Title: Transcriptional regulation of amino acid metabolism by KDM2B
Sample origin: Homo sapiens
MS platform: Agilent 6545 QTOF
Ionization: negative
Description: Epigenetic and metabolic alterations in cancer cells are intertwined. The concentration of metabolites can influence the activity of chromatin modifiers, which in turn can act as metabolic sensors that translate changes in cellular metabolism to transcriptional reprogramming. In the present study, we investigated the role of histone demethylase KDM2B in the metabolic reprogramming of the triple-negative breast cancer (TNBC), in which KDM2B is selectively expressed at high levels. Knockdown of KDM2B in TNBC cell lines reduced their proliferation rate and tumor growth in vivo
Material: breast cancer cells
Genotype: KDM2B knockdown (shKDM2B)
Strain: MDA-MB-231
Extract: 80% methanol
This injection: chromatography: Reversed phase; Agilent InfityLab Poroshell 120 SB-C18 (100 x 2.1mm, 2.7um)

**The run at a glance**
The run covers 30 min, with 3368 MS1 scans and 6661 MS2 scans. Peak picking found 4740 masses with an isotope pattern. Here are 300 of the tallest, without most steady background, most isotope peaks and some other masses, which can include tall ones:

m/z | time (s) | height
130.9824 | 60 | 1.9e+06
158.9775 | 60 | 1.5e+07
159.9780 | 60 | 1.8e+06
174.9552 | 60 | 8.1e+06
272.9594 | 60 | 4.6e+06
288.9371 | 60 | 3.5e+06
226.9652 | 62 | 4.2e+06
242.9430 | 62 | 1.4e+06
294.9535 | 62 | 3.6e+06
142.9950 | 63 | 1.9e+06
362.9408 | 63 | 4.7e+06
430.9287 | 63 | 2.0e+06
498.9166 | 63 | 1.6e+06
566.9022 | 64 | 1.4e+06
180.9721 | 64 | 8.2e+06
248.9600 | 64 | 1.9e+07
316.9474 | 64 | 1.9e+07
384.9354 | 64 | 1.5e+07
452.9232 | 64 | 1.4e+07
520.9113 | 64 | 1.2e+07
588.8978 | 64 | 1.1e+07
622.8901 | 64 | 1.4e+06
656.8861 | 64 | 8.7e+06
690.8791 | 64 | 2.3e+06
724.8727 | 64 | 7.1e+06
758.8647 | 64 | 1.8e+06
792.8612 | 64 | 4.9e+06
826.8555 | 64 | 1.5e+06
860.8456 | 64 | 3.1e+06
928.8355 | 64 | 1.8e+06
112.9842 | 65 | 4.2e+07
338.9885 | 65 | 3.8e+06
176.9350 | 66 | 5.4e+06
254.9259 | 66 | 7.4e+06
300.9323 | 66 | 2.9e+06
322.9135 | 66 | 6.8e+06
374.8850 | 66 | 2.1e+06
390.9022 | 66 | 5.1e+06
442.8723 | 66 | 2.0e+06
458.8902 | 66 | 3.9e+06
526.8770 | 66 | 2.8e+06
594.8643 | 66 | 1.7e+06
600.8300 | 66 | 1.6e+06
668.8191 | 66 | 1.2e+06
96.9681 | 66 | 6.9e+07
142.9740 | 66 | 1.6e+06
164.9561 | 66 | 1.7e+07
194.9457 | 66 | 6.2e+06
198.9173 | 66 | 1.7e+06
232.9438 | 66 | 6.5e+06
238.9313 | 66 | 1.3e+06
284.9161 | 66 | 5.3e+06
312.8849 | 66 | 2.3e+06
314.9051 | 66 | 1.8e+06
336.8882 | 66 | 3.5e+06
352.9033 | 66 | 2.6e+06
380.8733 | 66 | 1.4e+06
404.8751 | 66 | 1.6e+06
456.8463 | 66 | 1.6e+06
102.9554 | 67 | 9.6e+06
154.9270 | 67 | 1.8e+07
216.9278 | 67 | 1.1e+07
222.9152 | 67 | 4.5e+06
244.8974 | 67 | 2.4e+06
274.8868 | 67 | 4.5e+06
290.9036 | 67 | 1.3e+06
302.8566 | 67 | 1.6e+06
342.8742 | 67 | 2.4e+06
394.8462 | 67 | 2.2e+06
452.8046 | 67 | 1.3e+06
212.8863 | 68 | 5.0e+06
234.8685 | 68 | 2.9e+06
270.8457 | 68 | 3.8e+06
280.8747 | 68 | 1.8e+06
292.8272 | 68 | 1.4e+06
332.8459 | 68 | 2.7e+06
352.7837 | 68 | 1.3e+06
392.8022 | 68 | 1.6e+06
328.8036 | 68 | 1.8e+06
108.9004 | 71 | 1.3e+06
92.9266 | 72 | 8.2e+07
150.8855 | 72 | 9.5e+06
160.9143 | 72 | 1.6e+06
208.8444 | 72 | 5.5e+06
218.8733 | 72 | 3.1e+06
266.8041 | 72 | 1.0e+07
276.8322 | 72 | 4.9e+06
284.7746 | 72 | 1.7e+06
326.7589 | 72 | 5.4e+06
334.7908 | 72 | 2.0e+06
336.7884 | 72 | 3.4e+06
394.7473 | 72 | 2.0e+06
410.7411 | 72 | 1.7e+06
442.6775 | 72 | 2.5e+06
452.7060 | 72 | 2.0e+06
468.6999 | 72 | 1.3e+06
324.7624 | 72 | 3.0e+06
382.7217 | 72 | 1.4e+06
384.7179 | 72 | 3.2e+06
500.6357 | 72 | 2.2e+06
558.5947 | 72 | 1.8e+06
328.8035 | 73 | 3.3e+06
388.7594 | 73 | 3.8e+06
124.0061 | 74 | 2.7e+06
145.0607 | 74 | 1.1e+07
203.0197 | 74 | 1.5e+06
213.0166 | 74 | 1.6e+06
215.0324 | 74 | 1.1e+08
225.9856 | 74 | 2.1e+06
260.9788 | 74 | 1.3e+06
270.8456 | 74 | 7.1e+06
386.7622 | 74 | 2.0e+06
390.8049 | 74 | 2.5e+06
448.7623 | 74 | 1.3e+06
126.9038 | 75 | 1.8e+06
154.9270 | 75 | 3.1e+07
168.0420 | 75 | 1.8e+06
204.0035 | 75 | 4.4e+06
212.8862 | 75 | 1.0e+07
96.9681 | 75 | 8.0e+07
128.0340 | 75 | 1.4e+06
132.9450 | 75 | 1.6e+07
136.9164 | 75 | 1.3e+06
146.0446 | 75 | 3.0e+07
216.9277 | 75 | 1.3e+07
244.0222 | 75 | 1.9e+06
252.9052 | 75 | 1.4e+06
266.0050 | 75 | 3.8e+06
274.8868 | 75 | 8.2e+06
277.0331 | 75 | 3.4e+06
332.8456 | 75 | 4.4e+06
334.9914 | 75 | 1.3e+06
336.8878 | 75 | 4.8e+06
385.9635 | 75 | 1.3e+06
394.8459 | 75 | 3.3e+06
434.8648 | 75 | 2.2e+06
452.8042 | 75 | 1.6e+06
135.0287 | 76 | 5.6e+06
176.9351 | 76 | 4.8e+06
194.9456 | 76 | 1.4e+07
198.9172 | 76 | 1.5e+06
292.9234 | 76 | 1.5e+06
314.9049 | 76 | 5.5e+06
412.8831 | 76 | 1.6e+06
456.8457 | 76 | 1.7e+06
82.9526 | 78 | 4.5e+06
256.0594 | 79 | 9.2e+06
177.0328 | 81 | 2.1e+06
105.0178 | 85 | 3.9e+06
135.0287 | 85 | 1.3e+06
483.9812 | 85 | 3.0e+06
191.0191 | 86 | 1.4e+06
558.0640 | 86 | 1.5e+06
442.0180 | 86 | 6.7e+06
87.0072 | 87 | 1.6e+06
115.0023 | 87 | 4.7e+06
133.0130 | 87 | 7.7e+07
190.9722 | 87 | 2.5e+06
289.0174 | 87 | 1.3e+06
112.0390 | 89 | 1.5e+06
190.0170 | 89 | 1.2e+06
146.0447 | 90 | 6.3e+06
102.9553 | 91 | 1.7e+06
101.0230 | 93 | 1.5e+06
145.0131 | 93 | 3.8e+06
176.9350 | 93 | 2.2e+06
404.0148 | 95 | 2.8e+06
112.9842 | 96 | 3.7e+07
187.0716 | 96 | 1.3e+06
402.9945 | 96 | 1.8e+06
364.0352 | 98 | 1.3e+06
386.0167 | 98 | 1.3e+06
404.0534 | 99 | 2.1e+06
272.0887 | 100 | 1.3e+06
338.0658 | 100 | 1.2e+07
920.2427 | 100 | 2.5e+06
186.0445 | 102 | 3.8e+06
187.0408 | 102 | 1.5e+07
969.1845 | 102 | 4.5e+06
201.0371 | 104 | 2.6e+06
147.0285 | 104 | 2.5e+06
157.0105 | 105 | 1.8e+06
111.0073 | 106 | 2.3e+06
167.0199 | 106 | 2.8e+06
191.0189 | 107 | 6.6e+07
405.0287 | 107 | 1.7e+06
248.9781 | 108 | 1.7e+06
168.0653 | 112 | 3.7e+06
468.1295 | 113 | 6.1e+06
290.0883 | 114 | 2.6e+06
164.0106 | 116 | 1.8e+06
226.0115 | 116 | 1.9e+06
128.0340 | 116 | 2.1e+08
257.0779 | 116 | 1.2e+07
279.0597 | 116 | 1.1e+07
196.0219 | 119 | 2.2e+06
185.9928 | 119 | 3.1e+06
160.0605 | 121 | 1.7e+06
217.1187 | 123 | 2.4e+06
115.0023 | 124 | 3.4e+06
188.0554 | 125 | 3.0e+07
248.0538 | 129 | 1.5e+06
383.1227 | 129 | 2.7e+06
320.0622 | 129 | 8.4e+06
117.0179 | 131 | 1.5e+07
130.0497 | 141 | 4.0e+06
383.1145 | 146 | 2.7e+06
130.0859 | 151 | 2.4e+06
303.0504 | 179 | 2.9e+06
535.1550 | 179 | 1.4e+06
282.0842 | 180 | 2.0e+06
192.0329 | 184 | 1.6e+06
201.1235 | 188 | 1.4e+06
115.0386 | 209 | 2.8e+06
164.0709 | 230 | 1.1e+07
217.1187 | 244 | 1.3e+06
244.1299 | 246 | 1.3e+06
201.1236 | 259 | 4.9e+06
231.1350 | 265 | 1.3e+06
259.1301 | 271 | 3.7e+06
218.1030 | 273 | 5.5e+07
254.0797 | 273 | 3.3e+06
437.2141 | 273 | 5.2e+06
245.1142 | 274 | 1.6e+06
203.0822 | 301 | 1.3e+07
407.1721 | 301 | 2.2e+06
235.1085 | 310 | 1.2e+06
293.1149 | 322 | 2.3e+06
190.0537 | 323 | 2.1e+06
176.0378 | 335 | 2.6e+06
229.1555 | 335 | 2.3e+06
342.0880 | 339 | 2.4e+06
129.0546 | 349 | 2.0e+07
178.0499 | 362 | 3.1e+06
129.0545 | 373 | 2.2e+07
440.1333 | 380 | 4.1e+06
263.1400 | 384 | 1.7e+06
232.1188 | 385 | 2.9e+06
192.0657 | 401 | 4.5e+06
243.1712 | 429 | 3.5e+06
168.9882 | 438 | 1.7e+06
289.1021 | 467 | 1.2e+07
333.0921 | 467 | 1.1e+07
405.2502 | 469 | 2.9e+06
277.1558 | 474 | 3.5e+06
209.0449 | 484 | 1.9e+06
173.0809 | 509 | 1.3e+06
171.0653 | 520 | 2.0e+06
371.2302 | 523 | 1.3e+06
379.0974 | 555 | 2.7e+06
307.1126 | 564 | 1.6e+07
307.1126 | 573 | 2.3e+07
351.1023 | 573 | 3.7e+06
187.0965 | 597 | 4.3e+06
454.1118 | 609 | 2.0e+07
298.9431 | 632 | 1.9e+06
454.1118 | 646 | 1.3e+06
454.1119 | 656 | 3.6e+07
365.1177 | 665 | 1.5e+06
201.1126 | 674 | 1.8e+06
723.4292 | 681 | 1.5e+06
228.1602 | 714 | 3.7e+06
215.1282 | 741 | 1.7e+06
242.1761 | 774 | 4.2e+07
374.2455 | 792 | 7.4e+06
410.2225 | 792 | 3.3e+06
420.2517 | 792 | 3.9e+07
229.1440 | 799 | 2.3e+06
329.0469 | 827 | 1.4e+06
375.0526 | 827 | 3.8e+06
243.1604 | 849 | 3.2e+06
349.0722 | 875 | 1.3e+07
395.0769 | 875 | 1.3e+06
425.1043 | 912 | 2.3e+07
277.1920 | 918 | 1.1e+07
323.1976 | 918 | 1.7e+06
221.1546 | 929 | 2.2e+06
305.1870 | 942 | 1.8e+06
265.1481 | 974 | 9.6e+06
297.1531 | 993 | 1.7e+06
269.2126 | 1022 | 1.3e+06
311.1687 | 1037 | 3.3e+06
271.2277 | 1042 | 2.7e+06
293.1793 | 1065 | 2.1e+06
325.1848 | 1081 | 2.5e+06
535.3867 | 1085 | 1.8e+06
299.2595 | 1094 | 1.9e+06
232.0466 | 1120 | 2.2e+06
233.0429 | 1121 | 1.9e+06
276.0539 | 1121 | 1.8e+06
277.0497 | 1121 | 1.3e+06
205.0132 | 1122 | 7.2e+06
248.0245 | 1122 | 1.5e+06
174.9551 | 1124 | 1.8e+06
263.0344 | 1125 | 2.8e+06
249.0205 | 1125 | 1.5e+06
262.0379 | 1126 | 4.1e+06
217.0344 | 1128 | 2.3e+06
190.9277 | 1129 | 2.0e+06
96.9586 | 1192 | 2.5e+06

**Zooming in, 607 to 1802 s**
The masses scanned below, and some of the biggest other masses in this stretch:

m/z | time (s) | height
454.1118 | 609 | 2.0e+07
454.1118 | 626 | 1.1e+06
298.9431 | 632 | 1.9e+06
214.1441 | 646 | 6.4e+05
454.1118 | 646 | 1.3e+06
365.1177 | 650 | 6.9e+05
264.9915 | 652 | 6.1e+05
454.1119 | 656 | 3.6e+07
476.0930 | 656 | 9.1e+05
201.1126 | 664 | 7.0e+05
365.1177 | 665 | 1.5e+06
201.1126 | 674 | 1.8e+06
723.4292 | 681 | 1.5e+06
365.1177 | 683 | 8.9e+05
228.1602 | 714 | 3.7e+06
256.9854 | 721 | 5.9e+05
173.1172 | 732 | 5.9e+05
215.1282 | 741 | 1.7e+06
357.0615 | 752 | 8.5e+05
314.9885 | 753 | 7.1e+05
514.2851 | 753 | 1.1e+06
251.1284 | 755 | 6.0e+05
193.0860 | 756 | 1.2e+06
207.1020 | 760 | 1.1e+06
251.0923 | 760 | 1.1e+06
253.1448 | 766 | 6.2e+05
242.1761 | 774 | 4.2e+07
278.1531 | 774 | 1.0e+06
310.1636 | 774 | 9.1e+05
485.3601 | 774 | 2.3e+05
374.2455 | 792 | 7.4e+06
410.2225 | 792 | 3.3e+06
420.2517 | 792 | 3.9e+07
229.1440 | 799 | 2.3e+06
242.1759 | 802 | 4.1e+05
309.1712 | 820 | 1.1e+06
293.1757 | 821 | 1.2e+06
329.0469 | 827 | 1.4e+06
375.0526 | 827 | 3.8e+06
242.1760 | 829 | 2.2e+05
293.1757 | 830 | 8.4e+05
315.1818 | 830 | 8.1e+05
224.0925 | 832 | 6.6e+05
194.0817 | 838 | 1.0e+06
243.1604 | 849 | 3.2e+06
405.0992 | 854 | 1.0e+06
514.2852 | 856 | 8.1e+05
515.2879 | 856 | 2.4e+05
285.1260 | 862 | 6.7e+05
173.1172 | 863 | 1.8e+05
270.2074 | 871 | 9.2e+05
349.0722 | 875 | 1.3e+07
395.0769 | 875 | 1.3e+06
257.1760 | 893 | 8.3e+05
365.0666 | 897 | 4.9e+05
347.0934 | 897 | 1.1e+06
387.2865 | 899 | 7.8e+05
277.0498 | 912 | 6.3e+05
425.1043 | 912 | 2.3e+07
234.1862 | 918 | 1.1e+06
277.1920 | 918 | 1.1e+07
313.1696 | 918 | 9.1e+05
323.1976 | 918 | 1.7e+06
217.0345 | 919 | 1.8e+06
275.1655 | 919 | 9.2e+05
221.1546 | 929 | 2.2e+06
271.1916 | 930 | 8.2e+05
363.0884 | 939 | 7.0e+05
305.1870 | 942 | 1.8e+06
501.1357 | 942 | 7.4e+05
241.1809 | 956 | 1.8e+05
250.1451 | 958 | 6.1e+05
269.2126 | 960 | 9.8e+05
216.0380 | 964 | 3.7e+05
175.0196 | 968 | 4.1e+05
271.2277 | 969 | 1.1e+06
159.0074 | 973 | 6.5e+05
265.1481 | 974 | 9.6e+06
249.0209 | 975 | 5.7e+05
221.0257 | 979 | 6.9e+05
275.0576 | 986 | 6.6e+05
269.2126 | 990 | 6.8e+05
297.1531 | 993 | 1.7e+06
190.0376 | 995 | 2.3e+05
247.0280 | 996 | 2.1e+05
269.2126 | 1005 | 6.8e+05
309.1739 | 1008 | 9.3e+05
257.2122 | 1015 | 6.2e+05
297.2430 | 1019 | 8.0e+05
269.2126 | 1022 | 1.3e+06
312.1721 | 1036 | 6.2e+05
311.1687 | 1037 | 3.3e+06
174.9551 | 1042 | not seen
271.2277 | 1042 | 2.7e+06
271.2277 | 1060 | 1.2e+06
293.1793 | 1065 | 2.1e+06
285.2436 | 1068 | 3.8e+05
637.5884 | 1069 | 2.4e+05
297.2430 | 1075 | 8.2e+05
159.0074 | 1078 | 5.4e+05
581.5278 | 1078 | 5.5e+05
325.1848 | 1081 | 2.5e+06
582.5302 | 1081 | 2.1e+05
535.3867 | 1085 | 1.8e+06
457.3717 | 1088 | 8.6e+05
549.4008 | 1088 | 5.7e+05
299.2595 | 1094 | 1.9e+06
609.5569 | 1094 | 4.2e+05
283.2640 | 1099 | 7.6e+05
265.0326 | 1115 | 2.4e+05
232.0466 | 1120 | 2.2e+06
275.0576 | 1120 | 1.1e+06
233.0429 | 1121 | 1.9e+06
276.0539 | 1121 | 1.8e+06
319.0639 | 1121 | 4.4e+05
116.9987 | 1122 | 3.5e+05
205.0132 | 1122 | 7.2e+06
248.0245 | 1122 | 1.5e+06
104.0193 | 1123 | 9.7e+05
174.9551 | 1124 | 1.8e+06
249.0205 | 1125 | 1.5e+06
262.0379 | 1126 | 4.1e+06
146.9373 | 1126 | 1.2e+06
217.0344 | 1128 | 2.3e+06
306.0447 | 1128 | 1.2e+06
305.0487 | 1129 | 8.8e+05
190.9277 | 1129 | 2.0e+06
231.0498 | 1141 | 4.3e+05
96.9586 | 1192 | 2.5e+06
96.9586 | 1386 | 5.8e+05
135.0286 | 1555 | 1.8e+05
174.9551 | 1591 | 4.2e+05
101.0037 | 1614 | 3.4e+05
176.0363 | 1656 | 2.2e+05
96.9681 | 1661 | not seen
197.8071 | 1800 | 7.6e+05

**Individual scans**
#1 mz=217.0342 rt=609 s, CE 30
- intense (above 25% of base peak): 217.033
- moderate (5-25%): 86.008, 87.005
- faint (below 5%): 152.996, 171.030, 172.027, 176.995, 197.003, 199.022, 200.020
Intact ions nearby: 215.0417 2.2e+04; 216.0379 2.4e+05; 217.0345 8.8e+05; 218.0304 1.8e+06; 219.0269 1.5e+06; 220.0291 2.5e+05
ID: Neutral losses: H2O to 199.022.

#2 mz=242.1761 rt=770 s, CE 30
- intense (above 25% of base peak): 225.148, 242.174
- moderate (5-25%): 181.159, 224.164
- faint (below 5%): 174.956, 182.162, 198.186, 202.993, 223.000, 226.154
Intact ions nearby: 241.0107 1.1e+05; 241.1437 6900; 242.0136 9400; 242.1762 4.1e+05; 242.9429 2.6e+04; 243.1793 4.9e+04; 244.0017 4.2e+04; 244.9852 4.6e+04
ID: C13H24NO3-; most likely C13H25NO3 as [M-H]-. No structure assigned.
Annotated peaks: m/z 181.159 C12H21O- (loss of CH3NO2); m/z 224.164 C13H22NO2- (loss of H2O); m/z 225.148 C13H21O3- (loss of NH3); m/z 242.174 C13H24NO3- precursor
Structure candidates for C13H25NO3 [M-H]-, most likely first: 13-amino-13-oxotridecanoic acid, NC(=O)CCCCCCCCCCCC(=O)O (in silico): 17%; something else: 83%

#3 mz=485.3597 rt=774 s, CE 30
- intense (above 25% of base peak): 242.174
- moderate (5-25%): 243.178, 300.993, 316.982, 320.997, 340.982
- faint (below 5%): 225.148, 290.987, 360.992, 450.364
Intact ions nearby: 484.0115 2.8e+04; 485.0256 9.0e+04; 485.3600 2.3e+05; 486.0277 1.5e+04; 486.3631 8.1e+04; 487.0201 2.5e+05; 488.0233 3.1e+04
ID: Elutes with scan 2, and the two masses fit one molecule, C13H25NO3, as [M-H]- there and [2M-H]- here. The ion is then C26H49N2O6-.
Annotated peaks: m/z 225.148 C13H21O3-; m/z 242.174 C13H24NO3-

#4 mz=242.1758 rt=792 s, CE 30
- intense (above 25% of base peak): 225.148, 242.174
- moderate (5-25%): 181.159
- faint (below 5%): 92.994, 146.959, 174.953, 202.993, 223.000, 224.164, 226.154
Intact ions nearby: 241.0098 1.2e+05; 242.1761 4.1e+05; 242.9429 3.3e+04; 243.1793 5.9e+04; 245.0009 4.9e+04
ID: C13H24NO3-; most likely C13H25NO3 as [M-H]-. No structure assigned. Class: Fatty Acyls.
Annotated peaks: m/z 181.159 C12H21O- (loss of CH3NO2); m/z 224.164 C13H22NO2- (loss of H2O); m/z 225.148 C13H21O3- (loss of NH3); m/z 242.174 C13H24NO3- precursor
Structure candidates for C13H25NO3 [M-H]-, most likely first: 13-amino-13-oxotridecanoic acid, NC(=O)CCCCCCCCCCCC(=O)O (in silico): 18%; something else: 82%

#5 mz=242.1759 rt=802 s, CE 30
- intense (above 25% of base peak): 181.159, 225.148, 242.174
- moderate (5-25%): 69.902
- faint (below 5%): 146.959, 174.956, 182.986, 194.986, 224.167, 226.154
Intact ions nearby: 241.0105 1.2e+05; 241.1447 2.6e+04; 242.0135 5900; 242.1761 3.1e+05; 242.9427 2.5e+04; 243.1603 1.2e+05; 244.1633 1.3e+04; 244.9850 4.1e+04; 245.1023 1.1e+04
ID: C13H24NO3-; most likely C13H25NO3 as [M-H]-. No structure assigned.
Annotated peaks: m/z 181.159 C12H21O- (loss of CH3NO2); m/z 225.148 C13H21O3- (loss of NH3); m/z 242.174 C13H24NO3- precursor
Structure candidates for C13H25NO3 [M-H]-, most likely first: 13-amino-13-oxotridecanoic acid, NC(=O)CCCCCCCCCCCC(=O)O (in silico): 18%; something else: 82%

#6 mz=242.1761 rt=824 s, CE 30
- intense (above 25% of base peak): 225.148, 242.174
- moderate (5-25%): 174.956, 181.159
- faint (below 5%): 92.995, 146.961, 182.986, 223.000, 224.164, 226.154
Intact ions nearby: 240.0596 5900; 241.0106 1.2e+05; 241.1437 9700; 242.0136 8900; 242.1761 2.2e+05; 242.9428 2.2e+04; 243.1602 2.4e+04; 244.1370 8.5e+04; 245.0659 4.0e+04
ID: C13H24NO3-; most likely C13H25NO3 as [M-H]-. No structure assigned.
Annotated peaks: m/z 181.159 C12H21O- (loss of CH3NO2); m/z 224.164 C13H22NO2- (loss of H2O); m/z 225.148 C13H21O3- (loss of NH3); m/z 242.174 C13H24NO3- precursor
Structure candidates for C13H25NO3 [M-H]-, most likely first: 13-amino-13-oxotridecanoic acid, NC(=O)CCCCCCCCCCCC(=O)O (in silico): 18%; something else: 82%

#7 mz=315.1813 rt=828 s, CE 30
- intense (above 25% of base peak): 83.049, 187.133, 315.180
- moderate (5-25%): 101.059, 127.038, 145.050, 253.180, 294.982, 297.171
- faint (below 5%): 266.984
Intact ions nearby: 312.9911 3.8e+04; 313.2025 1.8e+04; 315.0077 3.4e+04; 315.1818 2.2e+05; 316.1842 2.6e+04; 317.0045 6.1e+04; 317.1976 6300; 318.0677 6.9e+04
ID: C16H27O6-; most likely C16H28O6 as [M-H]-. No structure assigned.
Annotated peaks: m/z 83.049 C5H7O-; m/z 101.059 C5H9O2-; m/z 127.038 C6H7O3-; m/z 145.050 C6H9O4-; m/z 187.133 C10H19O3-; m/z 315.180 C16H27O6- precursor
Structure candidates for C16H28O6 [M-H]-, most likely first: O=C(O)CCCCCCCCCOC(=O)CCCCC(=O)O (in silico): 15%; 2-hydroxy-2-(9-hydroxynonyl)-1,3-dioxonane-4,9-dione, O=C1CCCCC(=O)OC(O)(CCCCCCCCCO)O1: 8%; 2-hydroxy-2-(5-hydroxynonan-5-yl)-1,3-dioxonane-4,9-dione, CCCCC(O)(CCCC)C1(O)OC(=O)CCCCC(=O)O1: 3%; something else: 74%

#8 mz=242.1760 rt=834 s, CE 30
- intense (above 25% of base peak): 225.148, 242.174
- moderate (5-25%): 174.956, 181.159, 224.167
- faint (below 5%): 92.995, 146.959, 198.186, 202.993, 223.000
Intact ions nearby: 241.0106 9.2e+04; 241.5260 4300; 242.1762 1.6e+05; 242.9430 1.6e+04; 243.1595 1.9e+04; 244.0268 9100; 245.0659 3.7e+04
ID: C13H24NO3-; most likely C13H25NO3 as [M-H]-. No structure assigned.
Annotated peaks: m/z 181.159 C12H21O- (loss of CH3NO2); m/z 225.148 C13H21O3- (loss of NH3); m/z 242.174 C13H24NO3- precursor
Structure candidates for C13H25NO3 [M-H]-, most likely first: 13-amino-13-oxotridecanoic acid, NC(=O)CCCCCCCCCCCC(=O)O (in silico): 18%; something else: 82%

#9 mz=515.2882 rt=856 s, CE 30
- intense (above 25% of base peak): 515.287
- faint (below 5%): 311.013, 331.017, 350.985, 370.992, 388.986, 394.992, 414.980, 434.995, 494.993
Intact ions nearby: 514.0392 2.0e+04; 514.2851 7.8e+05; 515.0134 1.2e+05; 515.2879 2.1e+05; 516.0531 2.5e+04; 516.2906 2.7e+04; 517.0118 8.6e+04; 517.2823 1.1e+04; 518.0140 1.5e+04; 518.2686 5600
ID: Best ion formula, uncertain: C26H44NO7S-. What was isolated is the M+1 isotope of that ion.

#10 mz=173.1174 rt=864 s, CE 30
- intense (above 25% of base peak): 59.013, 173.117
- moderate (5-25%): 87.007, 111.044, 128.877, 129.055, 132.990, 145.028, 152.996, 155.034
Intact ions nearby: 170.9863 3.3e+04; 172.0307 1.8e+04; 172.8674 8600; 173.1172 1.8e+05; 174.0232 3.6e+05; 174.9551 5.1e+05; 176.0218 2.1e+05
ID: Not annotated.

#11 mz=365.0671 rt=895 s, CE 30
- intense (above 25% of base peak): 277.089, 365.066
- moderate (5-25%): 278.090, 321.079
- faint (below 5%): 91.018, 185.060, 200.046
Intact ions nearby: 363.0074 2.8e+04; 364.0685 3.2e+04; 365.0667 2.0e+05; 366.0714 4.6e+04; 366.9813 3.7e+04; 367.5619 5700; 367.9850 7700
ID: Best ion formula, uncertain: C20H13O7-.

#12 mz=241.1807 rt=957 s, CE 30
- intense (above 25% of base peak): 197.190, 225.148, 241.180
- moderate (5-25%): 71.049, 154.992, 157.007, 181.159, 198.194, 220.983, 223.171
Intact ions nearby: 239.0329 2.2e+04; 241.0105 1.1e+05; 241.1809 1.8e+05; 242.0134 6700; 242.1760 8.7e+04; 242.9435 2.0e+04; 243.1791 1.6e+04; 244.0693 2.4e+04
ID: Ion formula C14H25O3-; adduct and structure open.
Annotated peaks: m/z 181.159 C12H21O- (loss of C2H4O2); m/z 197.190 C13H25O- (loss of CO2); m/z 225.148 C13H21O3- (loss of CH4); m/z 241.180 C14H25O3- precursor

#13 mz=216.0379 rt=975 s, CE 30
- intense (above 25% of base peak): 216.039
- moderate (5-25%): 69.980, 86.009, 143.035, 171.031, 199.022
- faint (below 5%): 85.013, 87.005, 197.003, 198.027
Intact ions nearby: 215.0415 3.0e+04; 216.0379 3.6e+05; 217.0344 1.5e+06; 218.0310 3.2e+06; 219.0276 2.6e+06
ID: Neutral losses: C6H10O4 to 69.980.

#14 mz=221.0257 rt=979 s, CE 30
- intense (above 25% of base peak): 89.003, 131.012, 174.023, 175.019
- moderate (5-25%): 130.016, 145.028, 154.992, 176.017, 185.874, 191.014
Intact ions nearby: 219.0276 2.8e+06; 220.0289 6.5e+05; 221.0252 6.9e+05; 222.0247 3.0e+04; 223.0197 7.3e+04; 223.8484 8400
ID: Neutral losses: CH2O to 191.014, CH2O2 to 175.019.

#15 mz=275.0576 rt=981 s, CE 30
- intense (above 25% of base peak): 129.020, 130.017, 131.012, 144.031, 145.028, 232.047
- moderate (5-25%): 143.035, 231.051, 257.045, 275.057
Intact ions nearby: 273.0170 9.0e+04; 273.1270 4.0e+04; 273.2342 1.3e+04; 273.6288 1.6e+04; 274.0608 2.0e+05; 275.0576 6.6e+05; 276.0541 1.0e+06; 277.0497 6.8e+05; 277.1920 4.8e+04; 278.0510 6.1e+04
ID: Probably not a sample metabolite as such: nickel adduct ion, NiC12H15N3O-.

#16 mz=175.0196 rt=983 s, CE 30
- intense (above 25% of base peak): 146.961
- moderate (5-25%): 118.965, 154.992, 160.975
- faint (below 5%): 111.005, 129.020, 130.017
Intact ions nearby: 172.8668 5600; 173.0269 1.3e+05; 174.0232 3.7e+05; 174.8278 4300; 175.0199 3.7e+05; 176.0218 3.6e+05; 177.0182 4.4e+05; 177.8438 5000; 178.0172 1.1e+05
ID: Likely inorganic or metal-containing ion.

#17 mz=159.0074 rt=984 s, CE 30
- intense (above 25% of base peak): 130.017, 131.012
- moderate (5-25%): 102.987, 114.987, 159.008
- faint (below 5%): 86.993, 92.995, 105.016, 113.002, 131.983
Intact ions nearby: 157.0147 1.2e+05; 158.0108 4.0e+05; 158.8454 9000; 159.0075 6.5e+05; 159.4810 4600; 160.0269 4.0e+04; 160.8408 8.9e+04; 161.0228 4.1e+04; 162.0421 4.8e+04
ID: C9H3O3-; most likely C9H4O3 as [M-H]-. No structure assigned.

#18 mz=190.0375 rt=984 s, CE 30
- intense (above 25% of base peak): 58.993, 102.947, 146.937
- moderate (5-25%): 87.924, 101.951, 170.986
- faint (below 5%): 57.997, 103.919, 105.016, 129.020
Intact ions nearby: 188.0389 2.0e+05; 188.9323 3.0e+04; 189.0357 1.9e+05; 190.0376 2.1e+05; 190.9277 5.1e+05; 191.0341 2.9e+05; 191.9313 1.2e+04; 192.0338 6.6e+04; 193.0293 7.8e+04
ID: Likely inorganic or metal-containing ion.

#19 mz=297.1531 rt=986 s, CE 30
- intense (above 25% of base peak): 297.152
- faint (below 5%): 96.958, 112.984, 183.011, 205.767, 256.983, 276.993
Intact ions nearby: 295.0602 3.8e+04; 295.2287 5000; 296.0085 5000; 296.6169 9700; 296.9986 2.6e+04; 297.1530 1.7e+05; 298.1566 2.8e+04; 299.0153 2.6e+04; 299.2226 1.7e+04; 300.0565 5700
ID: Best ion formula, uncertain: C16H25O3S-. A better scan would help confirm this.

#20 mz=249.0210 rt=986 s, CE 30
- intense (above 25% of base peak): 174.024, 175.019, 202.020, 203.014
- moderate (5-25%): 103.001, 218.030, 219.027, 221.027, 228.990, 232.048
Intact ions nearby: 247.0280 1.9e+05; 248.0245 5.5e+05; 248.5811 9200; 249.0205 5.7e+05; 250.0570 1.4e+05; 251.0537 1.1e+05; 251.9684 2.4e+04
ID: Neutral losses: CH2O2 to 203.014, C2H2O3 to 175.019.

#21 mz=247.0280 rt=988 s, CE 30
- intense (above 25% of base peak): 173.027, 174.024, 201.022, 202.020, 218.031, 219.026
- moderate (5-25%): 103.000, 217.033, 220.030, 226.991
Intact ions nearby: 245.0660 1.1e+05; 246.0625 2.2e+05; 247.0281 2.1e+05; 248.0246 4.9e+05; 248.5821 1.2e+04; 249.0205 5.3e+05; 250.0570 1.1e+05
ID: Neutral losses: CH2O2 to 201.022, C2H2O3 to 173.027.

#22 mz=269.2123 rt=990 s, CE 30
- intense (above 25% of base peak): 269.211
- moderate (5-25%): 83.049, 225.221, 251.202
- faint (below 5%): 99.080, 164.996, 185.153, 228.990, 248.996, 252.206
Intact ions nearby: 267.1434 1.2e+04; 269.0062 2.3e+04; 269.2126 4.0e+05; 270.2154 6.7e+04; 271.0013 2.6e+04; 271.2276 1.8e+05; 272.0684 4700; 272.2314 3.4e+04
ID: C16H29O3-; most likely C16H30O3 as [M-H]-. No structure assigned.
Annotated peaks: m/z 83.049 C5H7O-; m/z 99.080 C6H11O-; m/z 185.153 C11H21O2- (loss of C5H8O); m/z 225.221 C15H29O- (loss of CO2); m/z 269.211 C16H29O3- precursor
Structure candidates for C16H30O3 [M-H]-, most likely first: 6-oxohexadecanoic acid, CCCCCCCCCCC(=O)CCCCC(=O)O (in silico): 15%; something else: 85%

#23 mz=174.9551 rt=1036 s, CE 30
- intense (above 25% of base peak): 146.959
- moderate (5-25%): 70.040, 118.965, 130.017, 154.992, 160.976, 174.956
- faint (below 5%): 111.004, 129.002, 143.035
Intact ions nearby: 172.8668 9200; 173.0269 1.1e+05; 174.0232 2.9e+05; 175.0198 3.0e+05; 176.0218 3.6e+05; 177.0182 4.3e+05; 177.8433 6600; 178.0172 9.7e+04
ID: Neutral losses: CO to 146.959.

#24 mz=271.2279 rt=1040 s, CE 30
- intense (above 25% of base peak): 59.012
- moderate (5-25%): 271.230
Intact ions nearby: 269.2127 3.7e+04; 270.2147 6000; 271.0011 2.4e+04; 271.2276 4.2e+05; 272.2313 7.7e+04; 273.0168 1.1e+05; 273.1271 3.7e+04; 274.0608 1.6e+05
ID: Ion formula C16H31O3-; adduct and structure open.
Annotated peaks: m/z 59.012 C2H3O2-

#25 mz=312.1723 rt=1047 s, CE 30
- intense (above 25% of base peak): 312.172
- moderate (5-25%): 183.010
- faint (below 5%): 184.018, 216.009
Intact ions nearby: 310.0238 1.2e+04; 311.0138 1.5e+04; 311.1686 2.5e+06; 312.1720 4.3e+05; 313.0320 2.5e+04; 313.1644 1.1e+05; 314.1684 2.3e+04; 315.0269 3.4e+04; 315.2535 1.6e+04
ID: Probably not a sample metabolite as such: calcium adduct ion, CaC14H28N2O3-.

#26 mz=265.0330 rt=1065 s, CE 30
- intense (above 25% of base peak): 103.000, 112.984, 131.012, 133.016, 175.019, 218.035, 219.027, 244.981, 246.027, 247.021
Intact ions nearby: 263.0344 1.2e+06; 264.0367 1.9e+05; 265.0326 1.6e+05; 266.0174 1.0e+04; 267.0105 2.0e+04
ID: Neutral losses: H2O to 247.021, CH2O2 to 219.027.

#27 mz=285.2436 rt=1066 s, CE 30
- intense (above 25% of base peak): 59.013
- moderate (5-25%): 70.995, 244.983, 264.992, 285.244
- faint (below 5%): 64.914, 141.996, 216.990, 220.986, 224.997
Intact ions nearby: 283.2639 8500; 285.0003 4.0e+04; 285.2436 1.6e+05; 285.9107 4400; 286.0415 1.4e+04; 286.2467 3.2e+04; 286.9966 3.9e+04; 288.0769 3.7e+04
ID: Ion formula C17H33O3-; adduct and structure open.
Annotated peaks: m/z 59.013 C2H3O2-; m/z 285.244 C17H33O3- precursor

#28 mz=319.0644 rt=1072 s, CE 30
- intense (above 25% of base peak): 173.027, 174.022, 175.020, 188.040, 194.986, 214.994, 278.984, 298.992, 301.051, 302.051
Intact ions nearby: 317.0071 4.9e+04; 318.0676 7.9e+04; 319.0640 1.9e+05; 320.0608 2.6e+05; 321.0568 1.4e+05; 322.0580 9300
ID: Neutral losses: H2O to 301.051.

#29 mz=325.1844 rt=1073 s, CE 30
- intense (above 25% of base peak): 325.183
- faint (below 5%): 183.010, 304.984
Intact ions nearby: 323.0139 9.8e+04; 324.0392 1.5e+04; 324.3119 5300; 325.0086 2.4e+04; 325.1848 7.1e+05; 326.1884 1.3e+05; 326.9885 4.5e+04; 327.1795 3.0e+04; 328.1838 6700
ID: C18H29O3S-; most likely C18H30O3S as [M-H]-. No structure assigned. A better scan would help confirm this.
Annotated peaks: m/z 183.010 C8H7O3S-; m/z 325.183 C18H29O3S- precursor
Structure candidates for C18H30O3S [M-H]-, most likely first: Dodecylbenzenesulfonic acid, CCCCCCCCCCCCc1ccc(S(=O)(=O)O)cc1: 28%; 4-dodecan-3-ylbenzenesulfonic acid, CCCCCCCCCC(CC)c1ccc(S(=O)(=O)O)cc1: 6%; 2-dodecylbenzenesulfonic acid, CCCCCCCCCCCCc1ccccc1S(=O)(=O)O: 6%; something else: 60%

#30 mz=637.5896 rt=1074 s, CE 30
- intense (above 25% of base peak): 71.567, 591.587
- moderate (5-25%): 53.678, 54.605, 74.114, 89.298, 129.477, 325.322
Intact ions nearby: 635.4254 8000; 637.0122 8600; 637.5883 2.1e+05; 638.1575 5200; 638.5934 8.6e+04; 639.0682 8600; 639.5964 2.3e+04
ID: Best ion formula, uncertain: C39H77N2O4-. A better scan would help confirm this. Much of the strong signal is not assigned to this ion.

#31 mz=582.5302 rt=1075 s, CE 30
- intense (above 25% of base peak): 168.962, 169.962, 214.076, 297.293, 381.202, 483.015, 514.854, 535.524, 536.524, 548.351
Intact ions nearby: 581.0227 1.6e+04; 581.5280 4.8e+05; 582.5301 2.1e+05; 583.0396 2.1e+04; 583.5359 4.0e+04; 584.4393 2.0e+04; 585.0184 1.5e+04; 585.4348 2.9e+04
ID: Likely inorganic or metal-containing ion.

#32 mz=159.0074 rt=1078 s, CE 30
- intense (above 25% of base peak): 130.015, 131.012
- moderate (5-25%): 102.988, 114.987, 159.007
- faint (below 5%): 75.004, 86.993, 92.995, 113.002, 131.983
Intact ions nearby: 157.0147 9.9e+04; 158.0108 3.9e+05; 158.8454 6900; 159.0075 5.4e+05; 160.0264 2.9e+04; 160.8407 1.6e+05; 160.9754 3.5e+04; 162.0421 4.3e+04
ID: C9H3O3-; most likely C9H4O3 as [M-H]-. No structure assigned.

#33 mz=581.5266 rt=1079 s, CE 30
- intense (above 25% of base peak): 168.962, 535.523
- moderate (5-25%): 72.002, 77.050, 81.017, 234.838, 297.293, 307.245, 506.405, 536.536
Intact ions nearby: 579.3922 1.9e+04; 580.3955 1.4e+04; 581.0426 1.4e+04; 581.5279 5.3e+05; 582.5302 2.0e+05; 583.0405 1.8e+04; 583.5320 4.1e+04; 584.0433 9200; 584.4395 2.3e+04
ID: Likely inorganic or metal-containing ion.

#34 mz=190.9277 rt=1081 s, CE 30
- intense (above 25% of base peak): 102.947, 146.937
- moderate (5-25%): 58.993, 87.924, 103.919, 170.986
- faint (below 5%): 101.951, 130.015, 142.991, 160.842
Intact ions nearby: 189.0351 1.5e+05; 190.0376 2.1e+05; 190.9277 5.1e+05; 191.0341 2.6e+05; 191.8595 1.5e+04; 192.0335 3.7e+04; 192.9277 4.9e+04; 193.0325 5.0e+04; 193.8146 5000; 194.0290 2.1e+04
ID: Likely inorganic or metal-containing ion.

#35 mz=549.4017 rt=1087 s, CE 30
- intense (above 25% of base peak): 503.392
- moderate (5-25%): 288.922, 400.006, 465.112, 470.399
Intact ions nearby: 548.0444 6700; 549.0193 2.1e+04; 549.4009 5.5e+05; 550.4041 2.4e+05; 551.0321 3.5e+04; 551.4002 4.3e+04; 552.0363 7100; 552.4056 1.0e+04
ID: Formula candidates: C29H57O9-, score 0.45. Neutral losses: CH2O2 to 503.392.

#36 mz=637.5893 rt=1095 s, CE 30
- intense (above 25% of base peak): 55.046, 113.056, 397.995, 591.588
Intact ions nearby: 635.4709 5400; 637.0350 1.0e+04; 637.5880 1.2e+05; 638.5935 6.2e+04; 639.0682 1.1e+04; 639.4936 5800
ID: Best ion formula, uncertain: C39H77N2O4-. A better scan would help confirm this.

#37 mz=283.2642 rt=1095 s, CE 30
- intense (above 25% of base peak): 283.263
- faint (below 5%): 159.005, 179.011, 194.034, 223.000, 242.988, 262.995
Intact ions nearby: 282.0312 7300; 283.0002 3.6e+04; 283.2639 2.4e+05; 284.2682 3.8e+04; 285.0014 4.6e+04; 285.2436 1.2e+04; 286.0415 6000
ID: Ion formula C18H35O2-; adduct and structure open.

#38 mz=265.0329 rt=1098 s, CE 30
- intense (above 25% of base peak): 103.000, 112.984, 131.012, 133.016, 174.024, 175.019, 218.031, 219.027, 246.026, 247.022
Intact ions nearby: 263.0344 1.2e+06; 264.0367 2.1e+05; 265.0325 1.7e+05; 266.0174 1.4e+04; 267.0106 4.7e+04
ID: No annotation.

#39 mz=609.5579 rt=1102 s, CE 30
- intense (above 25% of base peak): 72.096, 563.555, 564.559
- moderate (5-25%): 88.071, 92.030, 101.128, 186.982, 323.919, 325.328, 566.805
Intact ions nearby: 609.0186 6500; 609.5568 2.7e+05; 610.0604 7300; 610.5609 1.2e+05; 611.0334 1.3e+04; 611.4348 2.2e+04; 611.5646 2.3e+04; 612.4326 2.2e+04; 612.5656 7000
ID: Best ion formula, uncertain: C37H73N2O4-. Much of the strong signal is not assigned to this ion.

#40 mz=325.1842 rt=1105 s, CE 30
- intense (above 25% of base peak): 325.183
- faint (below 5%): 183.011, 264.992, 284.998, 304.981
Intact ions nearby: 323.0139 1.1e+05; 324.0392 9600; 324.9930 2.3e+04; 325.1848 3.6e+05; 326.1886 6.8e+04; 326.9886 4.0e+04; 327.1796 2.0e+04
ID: Best ion formula, uncertain: C18H29O3S-. The call may need more than this one scan.

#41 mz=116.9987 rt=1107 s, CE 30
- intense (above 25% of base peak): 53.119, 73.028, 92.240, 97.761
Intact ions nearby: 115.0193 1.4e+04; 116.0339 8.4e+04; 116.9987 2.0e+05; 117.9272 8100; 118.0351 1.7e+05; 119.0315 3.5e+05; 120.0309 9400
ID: Likely inorganic or metal-containing ion. A better scan would help confirm this.

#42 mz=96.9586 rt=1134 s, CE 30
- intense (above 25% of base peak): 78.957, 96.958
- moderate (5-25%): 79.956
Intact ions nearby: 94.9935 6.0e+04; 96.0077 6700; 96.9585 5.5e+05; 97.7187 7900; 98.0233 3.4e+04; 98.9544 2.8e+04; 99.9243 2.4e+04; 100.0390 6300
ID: Likely inorganic or metal-containing ion.

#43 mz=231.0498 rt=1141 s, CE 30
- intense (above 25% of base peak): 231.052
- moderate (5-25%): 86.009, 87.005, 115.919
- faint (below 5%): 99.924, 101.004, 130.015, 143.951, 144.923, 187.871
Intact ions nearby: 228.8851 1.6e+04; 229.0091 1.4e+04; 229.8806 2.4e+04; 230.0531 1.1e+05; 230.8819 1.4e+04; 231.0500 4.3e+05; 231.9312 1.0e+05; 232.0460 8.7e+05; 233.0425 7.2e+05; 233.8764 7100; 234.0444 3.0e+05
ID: Likely inorganic or metal-containing ion.

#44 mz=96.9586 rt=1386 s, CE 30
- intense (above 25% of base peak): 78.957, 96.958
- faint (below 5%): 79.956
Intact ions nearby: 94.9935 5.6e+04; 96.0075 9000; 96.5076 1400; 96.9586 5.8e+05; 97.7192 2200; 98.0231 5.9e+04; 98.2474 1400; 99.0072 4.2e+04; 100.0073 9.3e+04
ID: Likely inorganic or metal-containing ion.

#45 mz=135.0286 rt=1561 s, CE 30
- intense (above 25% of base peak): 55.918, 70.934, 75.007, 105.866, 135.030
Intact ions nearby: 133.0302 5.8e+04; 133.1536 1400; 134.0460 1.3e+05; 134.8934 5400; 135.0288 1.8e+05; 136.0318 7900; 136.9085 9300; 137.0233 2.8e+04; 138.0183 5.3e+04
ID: Likely inorganic or metal-containing ion.

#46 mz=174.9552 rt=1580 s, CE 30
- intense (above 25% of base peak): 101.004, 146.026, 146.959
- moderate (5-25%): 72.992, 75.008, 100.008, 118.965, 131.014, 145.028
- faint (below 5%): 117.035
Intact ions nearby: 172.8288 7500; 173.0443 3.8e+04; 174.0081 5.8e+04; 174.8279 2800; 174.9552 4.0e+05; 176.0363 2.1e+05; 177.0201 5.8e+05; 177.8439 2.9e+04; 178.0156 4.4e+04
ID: Neutral losses: CO to 146.959.

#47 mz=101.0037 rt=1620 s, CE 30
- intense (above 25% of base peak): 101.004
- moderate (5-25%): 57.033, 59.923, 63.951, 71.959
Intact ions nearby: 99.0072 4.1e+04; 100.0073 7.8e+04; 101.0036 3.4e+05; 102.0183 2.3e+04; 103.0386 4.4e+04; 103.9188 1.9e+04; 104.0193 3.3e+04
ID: Likely inorganic or metal-containing ion.

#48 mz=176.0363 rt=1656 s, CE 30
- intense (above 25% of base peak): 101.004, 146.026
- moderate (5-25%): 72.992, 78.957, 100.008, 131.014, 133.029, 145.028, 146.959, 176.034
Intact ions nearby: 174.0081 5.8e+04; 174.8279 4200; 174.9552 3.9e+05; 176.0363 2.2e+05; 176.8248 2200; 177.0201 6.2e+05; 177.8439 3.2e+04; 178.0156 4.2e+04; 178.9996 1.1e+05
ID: Neutral losses: HNCO to 133.029, C2H5NO2 to 101.004.

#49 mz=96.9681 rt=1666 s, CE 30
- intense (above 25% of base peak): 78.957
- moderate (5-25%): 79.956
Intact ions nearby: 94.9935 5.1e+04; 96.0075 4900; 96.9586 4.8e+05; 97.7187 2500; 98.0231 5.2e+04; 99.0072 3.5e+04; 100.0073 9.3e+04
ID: Likely inorganic or metal-containing ion.

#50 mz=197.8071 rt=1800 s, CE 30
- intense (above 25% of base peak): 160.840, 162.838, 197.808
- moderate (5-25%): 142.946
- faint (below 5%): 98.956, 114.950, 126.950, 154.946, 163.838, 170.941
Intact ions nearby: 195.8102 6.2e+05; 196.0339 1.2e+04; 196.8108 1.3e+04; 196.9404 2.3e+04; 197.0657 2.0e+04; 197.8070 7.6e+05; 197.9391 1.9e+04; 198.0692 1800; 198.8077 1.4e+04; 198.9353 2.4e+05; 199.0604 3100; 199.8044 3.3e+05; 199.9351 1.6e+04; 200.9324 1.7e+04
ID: Likely inorganic or metal-containing ion.

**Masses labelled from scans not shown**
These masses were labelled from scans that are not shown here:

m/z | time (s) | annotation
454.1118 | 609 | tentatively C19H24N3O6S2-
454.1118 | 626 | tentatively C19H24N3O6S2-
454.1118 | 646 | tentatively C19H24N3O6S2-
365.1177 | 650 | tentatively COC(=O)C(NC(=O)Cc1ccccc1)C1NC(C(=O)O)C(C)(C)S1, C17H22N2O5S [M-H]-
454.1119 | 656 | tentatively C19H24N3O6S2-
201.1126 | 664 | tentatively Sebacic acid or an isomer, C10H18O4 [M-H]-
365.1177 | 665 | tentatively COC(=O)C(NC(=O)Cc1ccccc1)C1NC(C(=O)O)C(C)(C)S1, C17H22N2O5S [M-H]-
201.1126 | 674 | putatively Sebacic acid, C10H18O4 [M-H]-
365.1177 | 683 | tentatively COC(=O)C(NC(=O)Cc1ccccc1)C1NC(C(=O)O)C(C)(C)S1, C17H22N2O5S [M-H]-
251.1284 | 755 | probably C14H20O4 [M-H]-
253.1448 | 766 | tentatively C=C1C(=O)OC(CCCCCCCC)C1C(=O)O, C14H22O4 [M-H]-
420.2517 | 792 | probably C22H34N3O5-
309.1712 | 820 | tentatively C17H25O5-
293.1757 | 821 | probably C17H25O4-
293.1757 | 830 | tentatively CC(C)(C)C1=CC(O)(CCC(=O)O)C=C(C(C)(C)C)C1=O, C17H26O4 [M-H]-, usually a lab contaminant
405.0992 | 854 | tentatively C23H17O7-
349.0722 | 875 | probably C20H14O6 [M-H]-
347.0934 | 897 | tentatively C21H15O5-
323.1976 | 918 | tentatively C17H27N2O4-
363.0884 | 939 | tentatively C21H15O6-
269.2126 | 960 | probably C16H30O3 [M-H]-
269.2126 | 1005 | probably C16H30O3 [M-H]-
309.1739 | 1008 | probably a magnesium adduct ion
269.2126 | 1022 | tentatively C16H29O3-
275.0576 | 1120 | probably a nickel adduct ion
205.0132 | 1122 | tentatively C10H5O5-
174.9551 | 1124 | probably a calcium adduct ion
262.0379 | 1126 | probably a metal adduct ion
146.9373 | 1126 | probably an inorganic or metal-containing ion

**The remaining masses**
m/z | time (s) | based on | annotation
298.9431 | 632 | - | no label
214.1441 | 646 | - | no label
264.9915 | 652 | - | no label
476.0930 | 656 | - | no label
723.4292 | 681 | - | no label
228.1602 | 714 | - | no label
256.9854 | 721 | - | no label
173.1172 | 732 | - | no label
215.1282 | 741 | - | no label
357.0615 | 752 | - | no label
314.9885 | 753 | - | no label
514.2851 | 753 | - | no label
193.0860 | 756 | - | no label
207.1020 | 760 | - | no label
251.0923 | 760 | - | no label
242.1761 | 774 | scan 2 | probably C13H25NO3 [M-H]-
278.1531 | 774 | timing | probably [M+Cl]- of the molecule that gives 242.1761 (C13H25NO3)
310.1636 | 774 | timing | probably [M-H+HCOONa]- of the molecule that gives 242.1761 (C13H25NO3)
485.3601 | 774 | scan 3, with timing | probably [2M-H]- of the molecule that gives 242.1761 (C13H25NO3)
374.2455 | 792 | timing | probably [M-H]- of the molecule that gives 420.2517 (C21H33N3O3)
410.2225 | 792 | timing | probably [M+Cl]- of the molecule that gives 420.2517 (C21H33N3O3)
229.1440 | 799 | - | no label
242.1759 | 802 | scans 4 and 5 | probably C13H25NO3 [M-H]-
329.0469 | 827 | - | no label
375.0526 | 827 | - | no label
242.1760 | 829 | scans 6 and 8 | probably C13H25NO3 [M-H]-
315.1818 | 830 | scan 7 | probably C16H28O6 [M-H]-
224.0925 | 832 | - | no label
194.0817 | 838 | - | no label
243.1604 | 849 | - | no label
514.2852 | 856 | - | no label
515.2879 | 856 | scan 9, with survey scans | probably an isotope peak of 514.2852
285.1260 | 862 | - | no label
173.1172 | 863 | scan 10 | no label
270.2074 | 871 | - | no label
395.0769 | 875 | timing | probably [M+HCOO]- of the molecule that gives 349.0722 (C20H14O6)
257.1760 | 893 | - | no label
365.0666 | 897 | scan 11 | tentatively C20H13O7-
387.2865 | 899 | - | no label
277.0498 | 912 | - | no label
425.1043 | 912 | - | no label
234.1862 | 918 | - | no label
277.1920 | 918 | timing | probably [M-H]- of the molecule that gives 323.1976 (tentatively C16H26N2O2)
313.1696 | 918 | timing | probably [M+Cl]- of the molecule that gives 323.1976 (tentatively C16H26N2O2)
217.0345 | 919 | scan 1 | no label
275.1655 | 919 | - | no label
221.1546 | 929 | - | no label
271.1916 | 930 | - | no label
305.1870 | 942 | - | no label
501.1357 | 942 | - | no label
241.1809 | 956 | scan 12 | C14H25O3-
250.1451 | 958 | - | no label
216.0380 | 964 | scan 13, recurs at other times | no label (perhaps background, or a peak's tail)
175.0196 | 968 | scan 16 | probably an inorganic or metal-containing ion
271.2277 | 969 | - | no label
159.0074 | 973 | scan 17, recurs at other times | probably C9H4O3 [M-H]- (perhaps background, or a peak's tail)
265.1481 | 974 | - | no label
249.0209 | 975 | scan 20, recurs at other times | no label (perhaps background, or a peak's tail)
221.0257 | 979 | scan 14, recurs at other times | no label (perhaps background, or a peak's tail)
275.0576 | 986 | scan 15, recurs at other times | probably a nickel adduct ion (perhaps background, or a peak's tail)
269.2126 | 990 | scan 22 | probably C16H30O3 [M-H]-
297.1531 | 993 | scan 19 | tentatively C16H25O3S-
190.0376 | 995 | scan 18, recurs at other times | probably an inorganic or metal-containing ion (perhaps background, or a peak's tail)
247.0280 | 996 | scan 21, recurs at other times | no label (perhaps background, or a peak's tail)
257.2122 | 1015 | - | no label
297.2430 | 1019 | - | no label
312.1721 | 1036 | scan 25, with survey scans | probably an isotope peak of 311.1687
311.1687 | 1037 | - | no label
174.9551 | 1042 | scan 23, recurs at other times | no label (perhaps background, or a peak's tail)
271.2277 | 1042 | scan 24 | C16H31O3-
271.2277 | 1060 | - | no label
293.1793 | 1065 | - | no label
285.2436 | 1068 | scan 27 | C17H33O3-
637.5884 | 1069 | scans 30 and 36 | tentatively C39H77N2O4- (the spectrum may be mixed)
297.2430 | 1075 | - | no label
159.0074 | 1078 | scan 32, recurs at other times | probably C9H4O3 [M-H]- (perhaps background, or a peak's tail)
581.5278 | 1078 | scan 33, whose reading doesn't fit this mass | no label
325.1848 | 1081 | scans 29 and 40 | probably C18H30O3S [M-H]-
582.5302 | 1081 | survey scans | probably an isotope peak of 581.5278
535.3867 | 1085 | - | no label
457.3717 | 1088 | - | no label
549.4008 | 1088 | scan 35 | no label
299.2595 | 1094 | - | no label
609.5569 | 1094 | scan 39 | tentatively C37H73N2O4- (the spectrum may be mixed)
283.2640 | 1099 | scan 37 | probably C18H35O2-
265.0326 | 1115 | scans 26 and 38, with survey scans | probably an isotope peak of 263.0344
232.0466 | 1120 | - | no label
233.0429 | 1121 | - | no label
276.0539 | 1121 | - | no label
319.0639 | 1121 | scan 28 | no label
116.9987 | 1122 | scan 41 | probably an inorganic or metal-containing ion
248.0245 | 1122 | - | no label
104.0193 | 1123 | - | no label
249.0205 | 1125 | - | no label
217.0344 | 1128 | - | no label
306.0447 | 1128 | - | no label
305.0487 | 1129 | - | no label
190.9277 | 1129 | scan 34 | probably an inorganic or metal-containing ion
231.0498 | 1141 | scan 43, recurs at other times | probably an inorganic or metal-containing ion (perhaps background, or a peak's tail)
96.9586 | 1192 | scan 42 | probably an inorganic or metal-containing ion
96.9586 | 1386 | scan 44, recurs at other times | probably an inorganic or metal-containing ion (perhaps background, or a peak's tail)
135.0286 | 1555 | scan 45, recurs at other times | probably an inorganic or metal-containing ion (perhaps background, or a peak's tail)
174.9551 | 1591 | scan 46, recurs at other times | no label (perhaps background, or a peak's tail)
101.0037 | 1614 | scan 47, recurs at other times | probably an inorganic or metal-containing ion (perhaps background, or a peak's tail)
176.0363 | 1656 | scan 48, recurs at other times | no label (perhaps background, or a peak's tail)
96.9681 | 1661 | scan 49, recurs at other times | probably an inorganic or metal-containing ion (not in the survey scan, so doubtful) (perhaps background, or a peak's tail)
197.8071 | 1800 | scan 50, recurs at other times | probably an inorganic or metal-containing ion (perhaps background, or a peak's tail)

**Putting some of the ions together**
- At 774 s, 4 masses probably come from one molecule, C13H25NO3: 242.1761 [M-H]-, 278.1531 [M+Cl]-, 310.1636 [M-H+HCOONa]- and 485.3601 [2M-H]-.
- At 792 s, 3 masses probably come from one molecule, C21H33N3O3: 420.2517 [M+HCOO]-, 374.2455 [M-H]- and 410.2225 [M+Cl]-.
- At 875 s, 2 masses probably come from one molecule, C20H14O6: 349.0722 [M-H]- and 395.0769 [M+HCOO]-.
- At 918 s, 3 masses probably come from one molecule, C16H26N2O2: 323.1976 [M+HCOO]-, 277.1920 [M-H]- and 313.1696 [M+Cl]-.